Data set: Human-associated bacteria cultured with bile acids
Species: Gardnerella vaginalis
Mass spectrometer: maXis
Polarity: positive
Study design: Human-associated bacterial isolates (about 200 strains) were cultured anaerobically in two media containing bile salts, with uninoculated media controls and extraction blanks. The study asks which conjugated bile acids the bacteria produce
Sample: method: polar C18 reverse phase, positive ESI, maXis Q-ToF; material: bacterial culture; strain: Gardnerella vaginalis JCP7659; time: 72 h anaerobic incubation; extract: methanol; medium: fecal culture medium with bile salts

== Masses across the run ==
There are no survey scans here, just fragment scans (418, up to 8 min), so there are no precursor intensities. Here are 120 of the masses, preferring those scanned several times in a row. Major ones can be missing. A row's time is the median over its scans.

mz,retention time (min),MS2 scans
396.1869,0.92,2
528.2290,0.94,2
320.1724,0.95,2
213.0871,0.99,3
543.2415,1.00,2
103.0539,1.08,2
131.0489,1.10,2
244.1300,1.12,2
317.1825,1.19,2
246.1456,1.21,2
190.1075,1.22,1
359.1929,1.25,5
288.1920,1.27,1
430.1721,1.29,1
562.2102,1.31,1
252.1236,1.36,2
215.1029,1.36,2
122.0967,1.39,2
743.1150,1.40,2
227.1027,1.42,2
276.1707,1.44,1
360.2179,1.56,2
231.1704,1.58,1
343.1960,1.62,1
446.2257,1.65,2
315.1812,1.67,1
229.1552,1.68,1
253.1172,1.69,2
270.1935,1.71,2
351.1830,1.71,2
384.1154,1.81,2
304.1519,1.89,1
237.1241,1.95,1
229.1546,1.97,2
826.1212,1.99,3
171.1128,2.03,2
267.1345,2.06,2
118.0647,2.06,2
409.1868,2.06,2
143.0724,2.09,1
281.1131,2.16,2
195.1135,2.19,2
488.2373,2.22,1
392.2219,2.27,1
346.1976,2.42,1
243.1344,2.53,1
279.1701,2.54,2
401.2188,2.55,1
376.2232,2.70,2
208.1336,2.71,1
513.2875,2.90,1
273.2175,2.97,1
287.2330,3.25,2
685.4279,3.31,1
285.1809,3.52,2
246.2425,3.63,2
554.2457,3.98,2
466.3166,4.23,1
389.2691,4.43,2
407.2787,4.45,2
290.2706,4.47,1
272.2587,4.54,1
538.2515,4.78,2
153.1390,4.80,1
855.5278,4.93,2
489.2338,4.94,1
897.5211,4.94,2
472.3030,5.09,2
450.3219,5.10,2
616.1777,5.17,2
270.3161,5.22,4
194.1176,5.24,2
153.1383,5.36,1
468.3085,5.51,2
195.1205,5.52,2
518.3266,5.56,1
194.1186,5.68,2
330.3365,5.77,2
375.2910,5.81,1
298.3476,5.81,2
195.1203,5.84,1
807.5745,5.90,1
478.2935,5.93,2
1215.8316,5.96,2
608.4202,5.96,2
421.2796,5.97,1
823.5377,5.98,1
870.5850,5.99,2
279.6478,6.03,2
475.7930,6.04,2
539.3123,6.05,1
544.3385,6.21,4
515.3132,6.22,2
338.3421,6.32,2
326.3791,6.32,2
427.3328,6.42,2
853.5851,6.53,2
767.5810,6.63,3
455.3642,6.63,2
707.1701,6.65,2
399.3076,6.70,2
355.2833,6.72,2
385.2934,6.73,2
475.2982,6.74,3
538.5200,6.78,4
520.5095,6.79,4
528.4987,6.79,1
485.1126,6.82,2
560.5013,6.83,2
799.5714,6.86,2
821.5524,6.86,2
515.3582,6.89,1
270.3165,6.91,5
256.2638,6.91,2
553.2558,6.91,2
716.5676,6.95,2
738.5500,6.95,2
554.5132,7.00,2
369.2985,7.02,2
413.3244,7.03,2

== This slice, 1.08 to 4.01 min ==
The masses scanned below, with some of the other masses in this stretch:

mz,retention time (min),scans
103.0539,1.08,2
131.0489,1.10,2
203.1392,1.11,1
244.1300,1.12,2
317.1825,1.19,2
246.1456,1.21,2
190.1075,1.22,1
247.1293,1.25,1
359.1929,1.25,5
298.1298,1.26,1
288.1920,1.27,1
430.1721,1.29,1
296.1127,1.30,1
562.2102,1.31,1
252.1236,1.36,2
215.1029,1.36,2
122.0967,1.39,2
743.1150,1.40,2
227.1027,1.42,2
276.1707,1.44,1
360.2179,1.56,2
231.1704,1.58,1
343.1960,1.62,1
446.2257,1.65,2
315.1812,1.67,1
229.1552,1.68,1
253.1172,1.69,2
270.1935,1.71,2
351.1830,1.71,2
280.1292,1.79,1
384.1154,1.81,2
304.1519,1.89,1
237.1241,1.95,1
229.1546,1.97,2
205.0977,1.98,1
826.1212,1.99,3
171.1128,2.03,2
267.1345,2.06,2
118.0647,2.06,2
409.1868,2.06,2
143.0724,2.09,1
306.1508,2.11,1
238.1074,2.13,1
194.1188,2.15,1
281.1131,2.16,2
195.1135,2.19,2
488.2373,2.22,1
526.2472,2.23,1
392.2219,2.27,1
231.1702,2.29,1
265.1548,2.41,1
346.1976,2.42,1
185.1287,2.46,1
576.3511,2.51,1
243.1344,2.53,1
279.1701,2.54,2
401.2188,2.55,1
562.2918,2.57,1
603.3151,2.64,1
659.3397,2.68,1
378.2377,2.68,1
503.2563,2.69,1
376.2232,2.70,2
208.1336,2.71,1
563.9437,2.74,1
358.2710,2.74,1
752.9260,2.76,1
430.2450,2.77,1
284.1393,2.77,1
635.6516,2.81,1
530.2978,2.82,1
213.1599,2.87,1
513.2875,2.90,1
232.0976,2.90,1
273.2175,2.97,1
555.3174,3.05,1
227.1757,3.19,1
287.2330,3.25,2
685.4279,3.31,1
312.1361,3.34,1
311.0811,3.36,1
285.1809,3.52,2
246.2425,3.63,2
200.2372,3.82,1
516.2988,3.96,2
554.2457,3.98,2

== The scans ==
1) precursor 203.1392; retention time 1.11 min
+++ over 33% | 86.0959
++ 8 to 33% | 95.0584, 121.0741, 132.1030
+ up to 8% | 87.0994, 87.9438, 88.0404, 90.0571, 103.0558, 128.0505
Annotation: Ion C9H19N2O3+, likely [M+H]+ of C9H18N2O3; structure open. (p = 0.94).
Structure candidates for C9H18N2O3 [M+H]+, most likely first: Ala-Leu, CC(C)CC(NC(=O)C(C)N)C(=O)O: 0.26 | Leu-ala, CC(C)CC(N)C(=O)NC(C)C(=O)O: 0.12 | Ala-Ile, CCC(C)C(NC(=O)C(C)N)C(=O)O: 0.10 | not listed: 0.52
Assigned peaks: 86.0959 C5H12N+

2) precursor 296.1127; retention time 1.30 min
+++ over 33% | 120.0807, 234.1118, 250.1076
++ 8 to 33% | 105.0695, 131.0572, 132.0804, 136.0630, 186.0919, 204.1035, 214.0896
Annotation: Ion C14H18NO6+, likely [M+H]+ of C14H17NO6; structure open. (p = 0.86).
Structure candidates for C14H17NO6 [M+H]+, most likely first: 2-[[(1R)-1-carboxy-2-phenylethyl]amino]pentanedioic acid, O=C(O)CCC(NC(Cc1ccccc1)C(=O)O)C(=O)O: 0.19 | not listed: 0.81
Assigned peaks: 250.1076 C13H16NO4+ | 234.1118 C13H16NO3+ | 186.0919 C12H12NO+ | 132.0804 C9H10N+ | 120.0807 C8H10N+ | 105.0695 C8H9+

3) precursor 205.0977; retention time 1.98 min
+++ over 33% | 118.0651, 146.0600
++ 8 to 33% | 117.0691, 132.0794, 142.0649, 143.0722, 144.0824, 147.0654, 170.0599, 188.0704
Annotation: C11H12N2O2, seen as [M+H]+. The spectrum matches Tryptophan, NC(Cc1c[nH]c2ccccc12)C(=O)O (MSI level 2).
Assigned peaks: 188.0704 C11H10NO2+ | 170.0599 C11H8NO+ | 146.0600 C9H8NO+ | 143.0722 C10H9N+• | 142.0649 C10H8N+ | 118.0651 C8H8N+ (piece *c1c[nH]c2ccccc12) | 117.0691 C9H9+

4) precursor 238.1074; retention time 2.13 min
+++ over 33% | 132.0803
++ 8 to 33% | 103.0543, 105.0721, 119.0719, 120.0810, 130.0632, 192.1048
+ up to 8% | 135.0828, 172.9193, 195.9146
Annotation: Ion C12H16NO4+, likely [M+H]+ of C12H15NO4; structure open. (p = 0.93).
Assigned peaks: 132.0803 C9H10N+ | 120.0810 C8H10N+ | 103.0543 C8H7+

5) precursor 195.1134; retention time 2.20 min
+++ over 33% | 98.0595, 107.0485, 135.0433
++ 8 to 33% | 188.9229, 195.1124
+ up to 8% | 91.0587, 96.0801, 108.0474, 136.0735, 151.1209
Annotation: Composition C10H15N2O2+; not identified further. (p = 1.00).
Assigned peaks: 195.1124 precursor | 135.0433 C8H7O2+ | 107.0485 C7H7O+ | 98.0595 C5H8NO+ | 96.0801 C6H10N+

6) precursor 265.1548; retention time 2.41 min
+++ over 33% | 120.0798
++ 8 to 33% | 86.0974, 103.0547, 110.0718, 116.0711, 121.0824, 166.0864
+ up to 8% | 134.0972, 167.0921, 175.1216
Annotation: Ion C14H21N2O3+, likely [M+H]+ of C14H20N2O3; structure open. (p = 0.91). Likely class: Carboxylic acids and derivatives.
Assigned peaks: 166.0864 C9H12NO2+ | 134.0972 C9H12N+ | 120.0798 C8H10N+ | 116.0711 C5H10NO2+ | 103.0547 C8H7+ | 86.0974 C5H12N+

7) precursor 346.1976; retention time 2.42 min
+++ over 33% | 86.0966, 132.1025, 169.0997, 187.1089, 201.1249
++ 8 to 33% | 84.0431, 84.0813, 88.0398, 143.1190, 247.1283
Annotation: Composition C15H28N3O6+; not identified further. (p = 0.99).
Structure candidates for C15H27N3O6 [M+H]+, most likely first: Val-Asp-Ile, CCC(C)C(NC(=O)C(CC(=O)O)NC(=O)C(N)C(C)C)C(=O)O: 0.14 | Leu-Asp-Val, CC(C)CC(N)C(=O)NC(CC(=O)O)C(=O)NC(C(=O)O)C(C)C: 0.08 | Asp-Val-Ile, CCC(C)C(NC(=O)C(NC(=O)C(N)CC(=O)O)C(C)C)C(=O)O: 0.05 | Val-Asp-Leu, CC(C)CC(NC(=O)C(CC(=O)O)NC(=O)C(N)C(C)C)C(=O)O: 0.04 | CCCC(N)C(=O)NC(CC(=O)O)C(=O)NC(CC(C)C)C(=O)O (in silico): 0.03 | not listed: 0.66
Assigned peaks: 247.1283 C10H19N2O5+ | 201.1249 C12H15N3+• | 132.1025 C6H14NO2+ | 88.0398 C3H6NO2+ | 86.0966 C5H12N+ | 84.0813 C5H10N+

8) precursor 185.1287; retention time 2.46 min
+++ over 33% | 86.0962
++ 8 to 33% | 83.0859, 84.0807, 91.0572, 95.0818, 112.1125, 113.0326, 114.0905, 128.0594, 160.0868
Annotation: Composition C9H17N2O2+; not identified further. (p = 0.94).
Assigned peaks: 114.0905 C6H12NO+ | 112.1125 C7H14N+ | 86.0962 C5H12N+ | 84.0807 C5H10N+ | 83.0859 C6H11+

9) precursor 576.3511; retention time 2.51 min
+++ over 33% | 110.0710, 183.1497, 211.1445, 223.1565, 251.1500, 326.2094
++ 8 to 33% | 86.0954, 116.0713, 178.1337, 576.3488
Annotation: Ion C28H46N7O6+, likely [M+H]+ of C28H45N7O6; structure open. (p = 0.96).
Structure candidates for C28H45N7O6 [M+H]+, most likely first: CC(C)CC(NC(=O)C1CCCN1C(=O)C(CC(C)C)NC(=O)C(N)Cc1cnc[nH]1)C(=O)N1CCCC1C(=O)O: 0.13 | CCC(C)C(NC(=O)C1CCCN1C(=O)C(NC(=O)C(N)Cc1cnc[nH]1)C(C)CC)C(=O)N1CCCC1C(=O)O (in silico): 0.04 | CCC(C)C(NC(=O)C(N)Cc1cnc[nH]1)C(=O)N1CCCC1C(=O)NC(CC(C)C)C(=O)N1CCCC1C(=O)O (in silico): 0.03 | not listed: 0.80
Assigned peaks: 576.3488 precursor | 211.1445 C11H19N2O2+ | 183.1497 C10H19N2O+ | 178.1337 C10H16N3+ | 116.0713 C5H10NO2+ | 110.0710 C5H8N3+ | 86.0954 C5H12N+

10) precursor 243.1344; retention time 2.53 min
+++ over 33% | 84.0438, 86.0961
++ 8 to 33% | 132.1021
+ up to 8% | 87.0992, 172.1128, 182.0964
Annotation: Composition C11H19N2O4+; not identified further. (p = 1.00). Likely class: Carboxylic acids and derivatives.
Assigned peaks: 132.1021 C6H14NO2+ | 86.0961 C5H12N+ | 84.0438 C4H6NO+

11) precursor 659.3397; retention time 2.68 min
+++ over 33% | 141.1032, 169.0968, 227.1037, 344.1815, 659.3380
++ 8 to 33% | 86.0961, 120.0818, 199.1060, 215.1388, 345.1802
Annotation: Ion C32H47N6O9+, likely [M+H]+ of C32H46N6O9; structure open. (p = 0.93). Likely class: Carboxylic acids and derivatives. This scan alone may not settle the call.
Structure candidates for C32H46N6O9 [M+H]+, most likely first: CC(N)C(=O)N1CCCC1C(=O)NC(Cc1ccccc1)C(=O)N1CCCC1C(=O)NC(CCC(=O)O)C(=O)NC(C(=O)O)C(C)C (in silico): 0.21 | not listed: 0.79
Assigned peaks: 659.3380 precursor | 344.1815 C15H26N3O6+ | 215.1388 C10H19N2O3+ | 199.1060 C7H13N5O2+• | 169.0968 C8H13N2O2+ | 86.0961 C5H12N+

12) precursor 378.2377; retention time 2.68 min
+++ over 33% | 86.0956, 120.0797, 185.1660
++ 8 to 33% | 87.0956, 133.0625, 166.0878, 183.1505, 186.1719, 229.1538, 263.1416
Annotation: Ion C20H32N3O4+, likely [M+H]+ of C20H31N3O4; structure open.

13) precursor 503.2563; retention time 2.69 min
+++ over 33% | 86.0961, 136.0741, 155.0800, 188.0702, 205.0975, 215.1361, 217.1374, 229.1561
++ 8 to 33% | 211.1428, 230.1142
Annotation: Low-mass fragments fit 86.0961 C5H12N+.

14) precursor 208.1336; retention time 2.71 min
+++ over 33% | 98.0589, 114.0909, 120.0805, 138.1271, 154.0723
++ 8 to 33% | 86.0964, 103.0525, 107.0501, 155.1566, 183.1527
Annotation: Composition C12H18NO2+; not identified further. (p = 0.99).
Assigned peaks: 138.1271 C9H16N+ | 120.0805 C8H10N+ | 114.0909 C6H12NO+ | 107.0501 C7H7O+ | 86.0964 C5H12N+

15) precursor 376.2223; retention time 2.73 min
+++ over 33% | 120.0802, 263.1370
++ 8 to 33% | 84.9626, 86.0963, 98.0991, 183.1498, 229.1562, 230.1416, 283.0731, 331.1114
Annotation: Ion formula probably C20H30N3O4+. (p = 0.57).
Assigned peaks: 230.1416 C14H18N2O+• | 229.1562 C14H19N3+• | 183.1498 C10H19N2O+ | 120.0802 C8H10N+ | 86.0963 C5H12N+

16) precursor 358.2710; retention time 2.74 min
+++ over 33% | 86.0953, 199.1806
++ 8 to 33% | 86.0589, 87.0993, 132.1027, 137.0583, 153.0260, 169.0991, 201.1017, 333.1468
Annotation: Composition C18H36N3O4+; not identified further. This scan alone may not settle the call.

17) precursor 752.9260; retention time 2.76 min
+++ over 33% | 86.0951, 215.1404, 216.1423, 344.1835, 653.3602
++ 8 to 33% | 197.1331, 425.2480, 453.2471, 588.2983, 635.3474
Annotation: Unknown.

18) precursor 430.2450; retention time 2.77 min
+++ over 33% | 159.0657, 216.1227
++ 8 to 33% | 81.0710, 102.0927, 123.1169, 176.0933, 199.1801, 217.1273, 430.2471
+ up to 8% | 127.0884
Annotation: Ion formula probably C21H36NO8+. This scan alone may not settle the call. (p = 0.75).
Assigned peaks: 430.2471 precursor | 216.1227 C10H18NO4+ | 159.0657 C7H11O4+ | 123.1169 C9H15+

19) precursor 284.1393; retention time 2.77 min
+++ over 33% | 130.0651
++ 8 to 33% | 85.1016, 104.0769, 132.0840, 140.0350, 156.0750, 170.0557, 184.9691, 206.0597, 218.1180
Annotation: Tentatively cyclo(L-Trp-L-Pro), O=C1NC(Cc2c[nH]c3ccccc23)C(=O)N2CCCC12 or a related isomer (C16H17N3O2, [M+H]+). (p = 0.56).
Structure candidates for C16H17N3O2 [M+H]+, most likely first: cyclo(L-Trp-L-Pro), O=C1NC(Cc2c[nH]c3ccccc23)C(=O)N2CCCC12: 0.36 | not listed: 0.64
Assigned peaks: 218.1180 C13H16NO2+ | 206.0597 C14H8NO+ | 130.0651 C9H8N+ | 85.1016 C6H13+

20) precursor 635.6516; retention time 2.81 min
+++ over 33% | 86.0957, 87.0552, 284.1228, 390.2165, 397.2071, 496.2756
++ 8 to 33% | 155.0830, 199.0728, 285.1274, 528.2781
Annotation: Low-mass fragments fit 87.0552 C3H7N2O+, 86.0957 C5H12N+.

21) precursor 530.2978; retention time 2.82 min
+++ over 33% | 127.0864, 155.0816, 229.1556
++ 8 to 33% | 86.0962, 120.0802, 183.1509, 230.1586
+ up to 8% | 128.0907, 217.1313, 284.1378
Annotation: Ion C27H40N5O6+, likely [M+H]+ of C27H39N5O6; structure open. (p = 0.96).
Structure candidates for C27H39N5O6 [M+H]+, most likely first: CCC(C)C(NC(=O)C1CCCN1C(=O)C(Cc1ccccc1)NC(=O)C1CCCN1C(=O)CN)C(=O)O: 0.49 | CC(C)CC(NC(=O)C1CCCN1C(=O)C(Cc1ccccc1)NC(=O)C1CCCN1C(=O)CN)C(=O)O: 0.21 | not listed: 0.30
Assigned peaks: 284.1378 C16H18N3O2+ | 229.1556 C11H21N2O3+ | 155.0816 C7H11N2O2+ | 127.0864 C6H11N2O+ | 120.0802 C8H10N+ | 86.0962 C5H12N+

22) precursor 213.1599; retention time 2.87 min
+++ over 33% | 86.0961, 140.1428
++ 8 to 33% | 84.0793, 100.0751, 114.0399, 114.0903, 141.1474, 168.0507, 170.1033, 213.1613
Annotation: Composition C11H21N2O2+; not identified further. (p = 0.97).
Assigned peaks: 213.1613 precursor | 140.1428 C9H18N+ | 100.0751 C5H10NO+ | 86.0961 C5H12N+

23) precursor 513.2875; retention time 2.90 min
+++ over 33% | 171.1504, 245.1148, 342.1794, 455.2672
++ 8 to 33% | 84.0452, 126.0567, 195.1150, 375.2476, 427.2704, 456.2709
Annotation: Low-mass fragments fit 84.0452 C4H6NO+.

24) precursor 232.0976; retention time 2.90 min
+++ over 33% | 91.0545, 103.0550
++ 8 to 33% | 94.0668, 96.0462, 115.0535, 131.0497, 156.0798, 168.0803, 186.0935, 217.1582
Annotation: Ion C13H14NO3+, likely [M+H]+ of C13H13NO3; structure open. (p = 0.74).
Assigned peaks: 168.0803 C12H10N+ | 156.0798 C11H10N+ | 131.0497 C9H7O+ | 115.0535 C9H7+ | 103.0550 C8H7+ | 91.0545 C7H7+

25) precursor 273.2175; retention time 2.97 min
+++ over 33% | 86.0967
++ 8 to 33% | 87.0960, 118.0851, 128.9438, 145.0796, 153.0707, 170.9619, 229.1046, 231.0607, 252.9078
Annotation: Ion formula probably C14H29N2O3+. (p = 0.88). Likely class: Carboxylic acids and derivatives.
Structure candidates for C14H28N2O3 [M+H]+, most likely first: CC(C)CC(N)C(=O)NC(C(=O)OC(C)C)C(C)C: 0.14 | not listed: 0.86
Assigned peaks: 86.0967 C5H12N+

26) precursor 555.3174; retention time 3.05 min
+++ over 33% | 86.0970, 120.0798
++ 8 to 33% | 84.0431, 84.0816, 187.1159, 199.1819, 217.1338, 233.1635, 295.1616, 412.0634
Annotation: Ion formula probably C30H43N4O6+. (p = 0.55).
Assigned peaks: 295.1616 C10H23N4O6+ | 233.1635 C14H21N2O+ | 217.1338 C13H17N2O+ | 120.0798 C8H10N+ | 86.0970 C5H12N+ | 84.0816 C5H10N+

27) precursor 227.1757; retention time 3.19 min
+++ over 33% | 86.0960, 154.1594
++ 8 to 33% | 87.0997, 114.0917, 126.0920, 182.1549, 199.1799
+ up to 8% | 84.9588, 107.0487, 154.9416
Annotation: Ion C12H23N2O2+, likely [M+H]+ of C12H22N2O2; structure open. (p = 0.93). Likely class: Carboxylic acids and derivatives.
Structure candidates for C12H22N2O2 [M+H]+, most likely first: Cyclo(L-leucyl-leucyl), CC(C)CC1NC(=O)C(CC(C)C)NC1=O: 0.51 | Cyclo-(Leu-Ile), CCC(C)C1N=C(O)C(CC(C)C)N=C1O: 0.04 | not listed: 0.45
Assigned peaks: 199.1799 C11H23N2O+ | 182.1549 C11H20NO+ | 154.1594 C10H20N+ | 126.0920 C7H12NO+ | 114.0917 C6H12NO+ | 107.0487 C7H7O+ | 86.0960 C5H12N+

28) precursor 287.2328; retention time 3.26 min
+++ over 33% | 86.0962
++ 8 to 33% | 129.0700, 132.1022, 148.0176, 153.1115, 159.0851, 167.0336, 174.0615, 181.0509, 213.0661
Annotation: Ion formula probably C15H31N2O3+. (p = 0.65). Likely class: Carboxylic acids and derivatives.
Structure candidates for C15H30N2O3 [M+H]+, most likely first: CCC(C)C(NC(=O)NC(C)CCCC(C)C)C(=O)O: 0.10 | 4-methyl-2-(octan-2-ylcarbamoylamino)pentanoic acid, CCCCCCC(C)NC(=O)NC(CC(C)C)C(=O)O: 0.09 | 4-methyl-2-(octylcarbamoylamino)pentanoic acid, CCCCCCCCNC(=O)NC(CC(C)C)C(=O)O: 0.09 | not listed: 0.72
Assigned peaks: 132.1022 C6H14NO2+ | 129.0700 C10H9+ | 86.0962 C5H12N+

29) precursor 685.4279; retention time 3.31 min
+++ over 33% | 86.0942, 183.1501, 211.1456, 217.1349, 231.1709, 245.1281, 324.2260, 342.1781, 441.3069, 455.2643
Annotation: Ion formula probably C36H57N6O7+. (p = 0.78).
Structure candidates for C36H56N6O7 [M+H]+, most likely first: CCC(C)C(NC(=O)C(NC(=O)C1CCCN1C(=O)C(Cc1ccccc1)NC(=O)C1CCCN1)C(C)CC)C(=O)NC(C(=O)O)C(C)C: 0.14 | CCC(C)C(N)C(=O)N1CCCC1C(=O)NC(Cc1ccccc1)C(=O)N1CCCC1C(=O)NC(CC(C)C)C(=O)NC(C(=O)O)C(C)C (in silico): 0.04 | not listed: 0.82
Assigned peaks: 455.2643 C25H35N4O4+ | 441.3069 C22H41N4O5+ | 342.1781 C14H24N5O5+ | 245.1281 C14H17N2O2+ | 231.1709 C11H23N2O3+ | 183.1501 C10H19N2O+

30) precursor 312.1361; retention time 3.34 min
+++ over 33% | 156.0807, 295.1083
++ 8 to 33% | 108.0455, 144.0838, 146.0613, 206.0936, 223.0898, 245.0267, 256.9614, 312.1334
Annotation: Composition C17H18N3O3+; not identified further. This scan alone may not settle the call. (p = 0.95).
Assigned peaks: 312.1334 precursor | 295.1083 C17H15N2O3+ | 206.0936 C12H14O3+• | 156.0807 C11H10N+

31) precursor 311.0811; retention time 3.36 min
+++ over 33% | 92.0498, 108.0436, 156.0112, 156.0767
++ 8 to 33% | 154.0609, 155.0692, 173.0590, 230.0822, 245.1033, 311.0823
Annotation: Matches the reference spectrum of Sulfadimethoxine. Formula C12H14N4O4S, ion [M+H]+, structure COc1cc(NS(=O)(=O)c2ccc(N)cc2)nc(OC)n1. Alternative with the same formula: Sulfadoxine (COc1ncnc(NS(=O)(=O)c2ccc(N)cc2)c1OC).
Assigned peaks: 311.0823 precursor | 245.1033 C12H13N4O2+ | 156.0767 C6H10N3O2+ | 156.0112 C6H6NO2S+ | 155.0692 C6H9N3O2+• | 154.0609 C6H8N3O2+ | 108.0436 C6H6NO+ | 92.0498 C6H6N+

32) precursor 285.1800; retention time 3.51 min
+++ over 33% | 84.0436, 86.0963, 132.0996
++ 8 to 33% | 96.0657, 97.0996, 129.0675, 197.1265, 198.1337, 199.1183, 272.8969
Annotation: Ion formula probably C14H25N2O4+. This scan alone may not settle the call.

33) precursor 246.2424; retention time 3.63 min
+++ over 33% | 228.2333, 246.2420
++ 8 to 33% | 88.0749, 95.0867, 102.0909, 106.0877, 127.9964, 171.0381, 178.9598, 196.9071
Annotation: Composition C14H32NO2+; not identified further.

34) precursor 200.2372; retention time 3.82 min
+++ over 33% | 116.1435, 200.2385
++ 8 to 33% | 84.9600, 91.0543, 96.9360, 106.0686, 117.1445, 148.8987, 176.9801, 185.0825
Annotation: Ion formula probably C13H30N+.

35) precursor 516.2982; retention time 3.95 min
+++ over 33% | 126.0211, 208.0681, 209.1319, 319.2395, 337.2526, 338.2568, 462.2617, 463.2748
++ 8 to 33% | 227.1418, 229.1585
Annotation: Composition C26H46NO7S+; not identified further. (p = 1.00).
Structure candidates for C26H45NO7S [M+H]+, most likely first: taurohyocholic acid, CC(CCC(=O)NCCS(=O)(=O)O)C1CCC2C3C(O)C(O)C4CC(O)CCC4(C)C3CCC12C: 0.07 | Taurocholic acid, CC(CCC(=O)NCCS(=O)(=O)O)C1CCC2C3C(O)CC4CC(O)CCC4(C)C3CC(O)C12C: 0.06 | CC(CCC(=O)NCCS(=O)(=O)O)C1CCC2C3(O)CCC4CC(O)CCC4(C)C3CC(O)C12C: 0.04 | not listed: 0.83
Assigned peaks: 337.2526 C24H33O+ | 229.1585 C16H21O+ | 227.1418 C16H19O+ | 209.1319 C16H17+ | 126.0211 C2H8NO3S+

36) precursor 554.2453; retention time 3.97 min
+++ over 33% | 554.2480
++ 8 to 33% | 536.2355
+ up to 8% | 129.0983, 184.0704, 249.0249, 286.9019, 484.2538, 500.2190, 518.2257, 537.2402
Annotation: Formula candidates: C22H47NNaO7P2S+ 0.09. Precursor loses H2O to 536.2355, 2 H2O to 518.2257.

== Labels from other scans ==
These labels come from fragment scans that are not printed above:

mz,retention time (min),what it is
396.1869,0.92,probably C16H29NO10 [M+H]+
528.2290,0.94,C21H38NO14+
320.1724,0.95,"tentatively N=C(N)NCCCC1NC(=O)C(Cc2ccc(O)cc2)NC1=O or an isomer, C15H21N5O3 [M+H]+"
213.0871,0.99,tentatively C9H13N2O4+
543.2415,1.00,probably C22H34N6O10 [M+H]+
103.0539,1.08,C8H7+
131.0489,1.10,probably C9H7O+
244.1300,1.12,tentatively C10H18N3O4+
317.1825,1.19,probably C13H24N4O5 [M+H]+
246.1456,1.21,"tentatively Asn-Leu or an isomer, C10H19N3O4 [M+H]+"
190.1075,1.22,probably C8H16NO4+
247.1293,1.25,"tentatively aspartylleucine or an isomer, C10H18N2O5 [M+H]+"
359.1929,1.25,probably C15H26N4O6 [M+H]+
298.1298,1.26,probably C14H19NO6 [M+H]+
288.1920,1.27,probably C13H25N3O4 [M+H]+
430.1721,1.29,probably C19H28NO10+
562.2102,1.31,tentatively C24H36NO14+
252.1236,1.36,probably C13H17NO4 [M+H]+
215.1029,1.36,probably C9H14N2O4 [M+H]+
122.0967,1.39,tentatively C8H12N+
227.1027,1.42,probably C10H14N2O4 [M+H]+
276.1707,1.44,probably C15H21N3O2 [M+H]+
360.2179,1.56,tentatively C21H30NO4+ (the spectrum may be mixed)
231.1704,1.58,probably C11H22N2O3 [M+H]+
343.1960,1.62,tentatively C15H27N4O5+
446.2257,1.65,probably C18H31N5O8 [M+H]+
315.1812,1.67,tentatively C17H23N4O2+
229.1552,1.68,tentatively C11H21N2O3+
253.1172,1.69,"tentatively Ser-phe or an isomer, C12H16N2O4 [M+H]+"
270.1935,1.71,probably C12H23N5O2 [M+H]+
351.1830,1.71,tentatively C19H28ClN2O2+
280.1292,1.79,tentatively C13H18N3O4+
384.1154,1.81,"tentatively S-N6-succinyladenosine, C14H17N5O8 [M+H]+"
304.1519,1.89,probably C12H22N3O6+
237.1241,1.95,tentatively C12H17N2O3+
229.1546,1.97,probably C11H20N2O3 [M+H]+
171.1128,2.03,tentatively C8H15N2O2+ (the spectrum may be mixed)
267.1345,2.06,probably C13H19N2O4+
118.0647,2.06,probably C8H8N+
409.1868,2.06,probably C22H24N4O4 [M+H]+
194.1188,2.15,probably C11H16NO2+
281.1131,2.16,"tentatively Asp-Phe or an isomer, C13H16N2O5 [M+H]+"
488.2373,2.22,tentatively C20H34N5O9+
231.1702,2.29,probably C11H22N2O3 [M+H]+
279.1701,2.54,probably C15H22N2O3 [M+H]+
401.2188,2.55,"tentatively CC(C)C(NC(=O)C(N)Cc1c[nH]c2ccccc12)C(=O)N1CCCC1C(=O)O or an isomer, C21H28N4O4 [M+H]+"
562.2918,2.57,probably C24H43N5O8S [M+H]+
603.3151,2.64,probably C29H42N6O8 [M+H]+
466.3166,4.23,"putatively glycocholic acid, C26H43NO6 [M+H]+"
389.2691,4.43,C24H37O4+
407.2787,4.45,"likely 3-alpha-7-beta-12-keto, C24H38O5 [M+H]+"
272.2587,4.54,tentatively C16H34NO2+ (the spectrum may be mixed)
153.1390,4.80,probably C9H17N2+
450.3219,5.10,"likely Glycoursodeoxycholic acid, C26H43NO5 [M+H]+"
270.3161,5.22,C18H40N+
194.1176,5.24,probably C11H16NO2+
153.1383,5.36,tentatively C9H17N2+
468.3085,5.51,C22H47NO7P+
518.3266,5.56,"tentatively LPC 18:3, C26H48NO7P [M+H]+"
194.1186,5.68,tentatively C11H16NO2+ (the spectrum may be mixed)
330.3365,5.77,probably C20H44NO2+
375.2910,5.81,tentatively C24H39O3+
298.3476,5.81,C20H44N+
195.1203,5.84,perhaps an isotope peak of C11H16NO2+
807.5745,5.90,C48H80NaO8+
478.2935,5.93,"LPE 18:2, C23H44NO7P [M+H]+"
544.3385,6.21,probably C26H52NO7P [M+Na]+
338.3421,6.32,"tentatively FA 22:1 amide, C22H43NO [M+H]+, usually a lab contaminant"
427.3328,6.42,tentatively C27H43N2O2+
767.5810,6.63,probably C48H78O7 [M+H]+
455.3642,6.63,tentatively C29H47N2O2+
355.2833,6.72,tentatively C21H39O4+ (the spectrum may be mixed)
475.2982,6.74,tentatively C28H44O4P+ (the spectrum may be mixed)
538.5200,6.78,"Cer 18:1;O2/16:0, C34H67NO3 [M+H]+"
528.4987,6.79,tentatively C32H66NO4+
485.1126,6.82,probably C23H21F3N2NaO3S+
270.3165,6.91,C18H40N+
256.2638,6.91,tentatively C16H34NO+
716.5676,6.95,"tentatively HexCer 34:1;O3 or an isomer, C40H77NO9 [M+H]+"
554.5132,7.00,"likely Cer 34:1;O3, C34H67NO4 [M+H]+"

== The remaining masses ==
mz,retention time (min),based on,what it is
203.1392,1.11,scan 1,probably C9H18N2O3 [M+H]+
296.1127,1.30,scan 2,probably C14H17NO6 [M+H]+
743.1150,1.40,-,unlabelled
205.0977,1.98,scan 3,"putatively Tryptophan, C11H12N2O2 [M+H]+"
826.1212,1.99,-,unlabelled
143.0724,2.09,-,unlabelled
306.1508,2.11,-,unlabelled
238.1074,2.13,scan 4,probably C12H15NO4 [M+H]+
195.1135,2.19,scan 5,C10H15N2O2+
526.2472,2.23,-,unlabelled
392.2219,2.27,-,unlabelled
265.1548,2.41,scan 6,probably C14H20N2O3 [M+H]+
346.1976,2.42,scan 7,C15H28N3O6+
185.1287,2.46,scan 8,C9H17N2O2+
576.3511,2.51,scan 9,probably C28H45N7O6 [M+H]+
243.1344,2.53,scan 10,C11H19N2O4+
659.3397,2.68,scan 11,probably C32H46N6O9 [M+H]+
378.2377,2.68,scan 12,probably C20H31N3O4 [M+H]+
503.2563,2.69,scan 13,unlabelled
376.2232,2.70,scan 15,tentatively C20H30N3O4+
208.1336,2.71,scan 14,C12H18NO2+
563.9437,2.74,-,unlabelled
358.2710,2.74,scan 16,probably C18H36N3O4+
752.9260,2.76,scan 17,unlabelled
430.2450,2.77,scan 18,tentatively C21H36NO8+
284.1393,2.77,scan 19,"tentatively cyclo(L-Trp-L-Pro) or an isomer, C16H17N3O2 [M+H]+"
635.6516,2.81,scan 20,unlabelled
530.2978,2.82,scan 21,probably C27H39N5O6 [M+H]+
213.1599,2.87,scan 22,C11H21N2O2+
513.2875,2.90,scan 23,unlabelled
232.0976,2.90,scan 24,probably C13H13NO3 [M+H]+
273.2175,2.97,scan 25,tentatively C14H29N2O3+
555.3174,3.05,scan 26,tentatively C30H43N4O6+
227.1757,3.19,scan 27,probably C12H22N2O2 [M+H]+
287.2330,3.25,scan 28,tentatively C15H31N2O3+
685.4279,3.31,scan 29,tentatively C36H57N6O7+
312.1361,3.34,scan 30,probably C17H18N3O3+
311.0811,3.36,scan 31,"putatively Sulfadimethoxine or an isomer, C12H14N4O4S [M+H]+, often an added standard"
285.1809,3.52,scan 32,tentatively C14H25N2O4+
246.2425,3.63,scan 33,probably C14H32NO2+
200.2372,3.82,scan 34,tentatively C13H30N+
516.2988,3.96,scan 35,C26H46NO7S+
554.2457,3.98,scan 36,unlabelled
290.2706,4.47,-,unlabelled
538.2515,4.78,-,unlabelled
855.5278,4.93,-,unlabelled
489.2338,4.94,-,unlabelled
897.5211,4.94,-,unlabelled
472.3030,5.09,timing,probably [M+Na]+ of the molecule that gives 450.3219 (likely Glycoursodeoxycholic acid)
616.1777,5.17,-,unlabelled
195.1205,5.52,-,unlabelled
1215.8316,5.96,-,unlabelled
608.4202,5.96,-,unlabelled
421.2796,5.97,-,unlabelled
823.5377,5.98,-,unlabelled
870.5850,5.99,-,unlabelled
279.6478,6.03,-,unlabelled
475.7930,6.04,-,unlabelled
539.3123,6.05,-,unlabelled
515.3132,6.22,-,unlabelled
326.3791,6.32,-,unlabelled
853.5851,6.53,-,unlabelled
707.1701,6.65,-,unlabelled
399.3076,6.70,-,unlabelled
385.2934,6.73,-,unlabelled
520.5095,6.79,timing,probably [M+H-H2O]+ of the molecule that gives 538.5200 (Cer 18:1;O2/16:0)
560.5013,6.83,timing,probably [M+Na]+ of the molecule that gives 538.5200 (Cer 18:1;O2/16:0)
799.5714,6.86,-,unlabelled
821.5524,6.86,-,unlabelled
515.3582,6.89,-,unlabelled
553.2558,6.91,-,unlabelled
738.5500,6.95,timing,probably [M+Na]+ of the molecule that gives 716.5676 (tentatively HexCer 34:1;O3 or an isomer)
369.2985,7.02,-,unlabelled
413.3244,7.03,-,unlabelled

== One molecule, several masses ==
- At 5.10 min, 2 masses probably come from one molecule, likely Glycoursodeoxycholic acid (C26H43NO5): 450.3219 [M+H]+ and 472.3030 [M+Na]+.
- At 6.78 min, 3 masses probably come from one molecule, Cer 18:1;O2/16:0 (C34H67NO3): 538.5200 [M+H]+, 560.5013 [M+Na]+ and 520.5095 [M+H-H2O]+.
- At 6.95 min, 2 masses probably come from one molecule, tentatively HexCer 34:1;O3 or an isomer (C40H77NO9): 716.5676 [M+H]+ and 738.5500 [M+Na]+.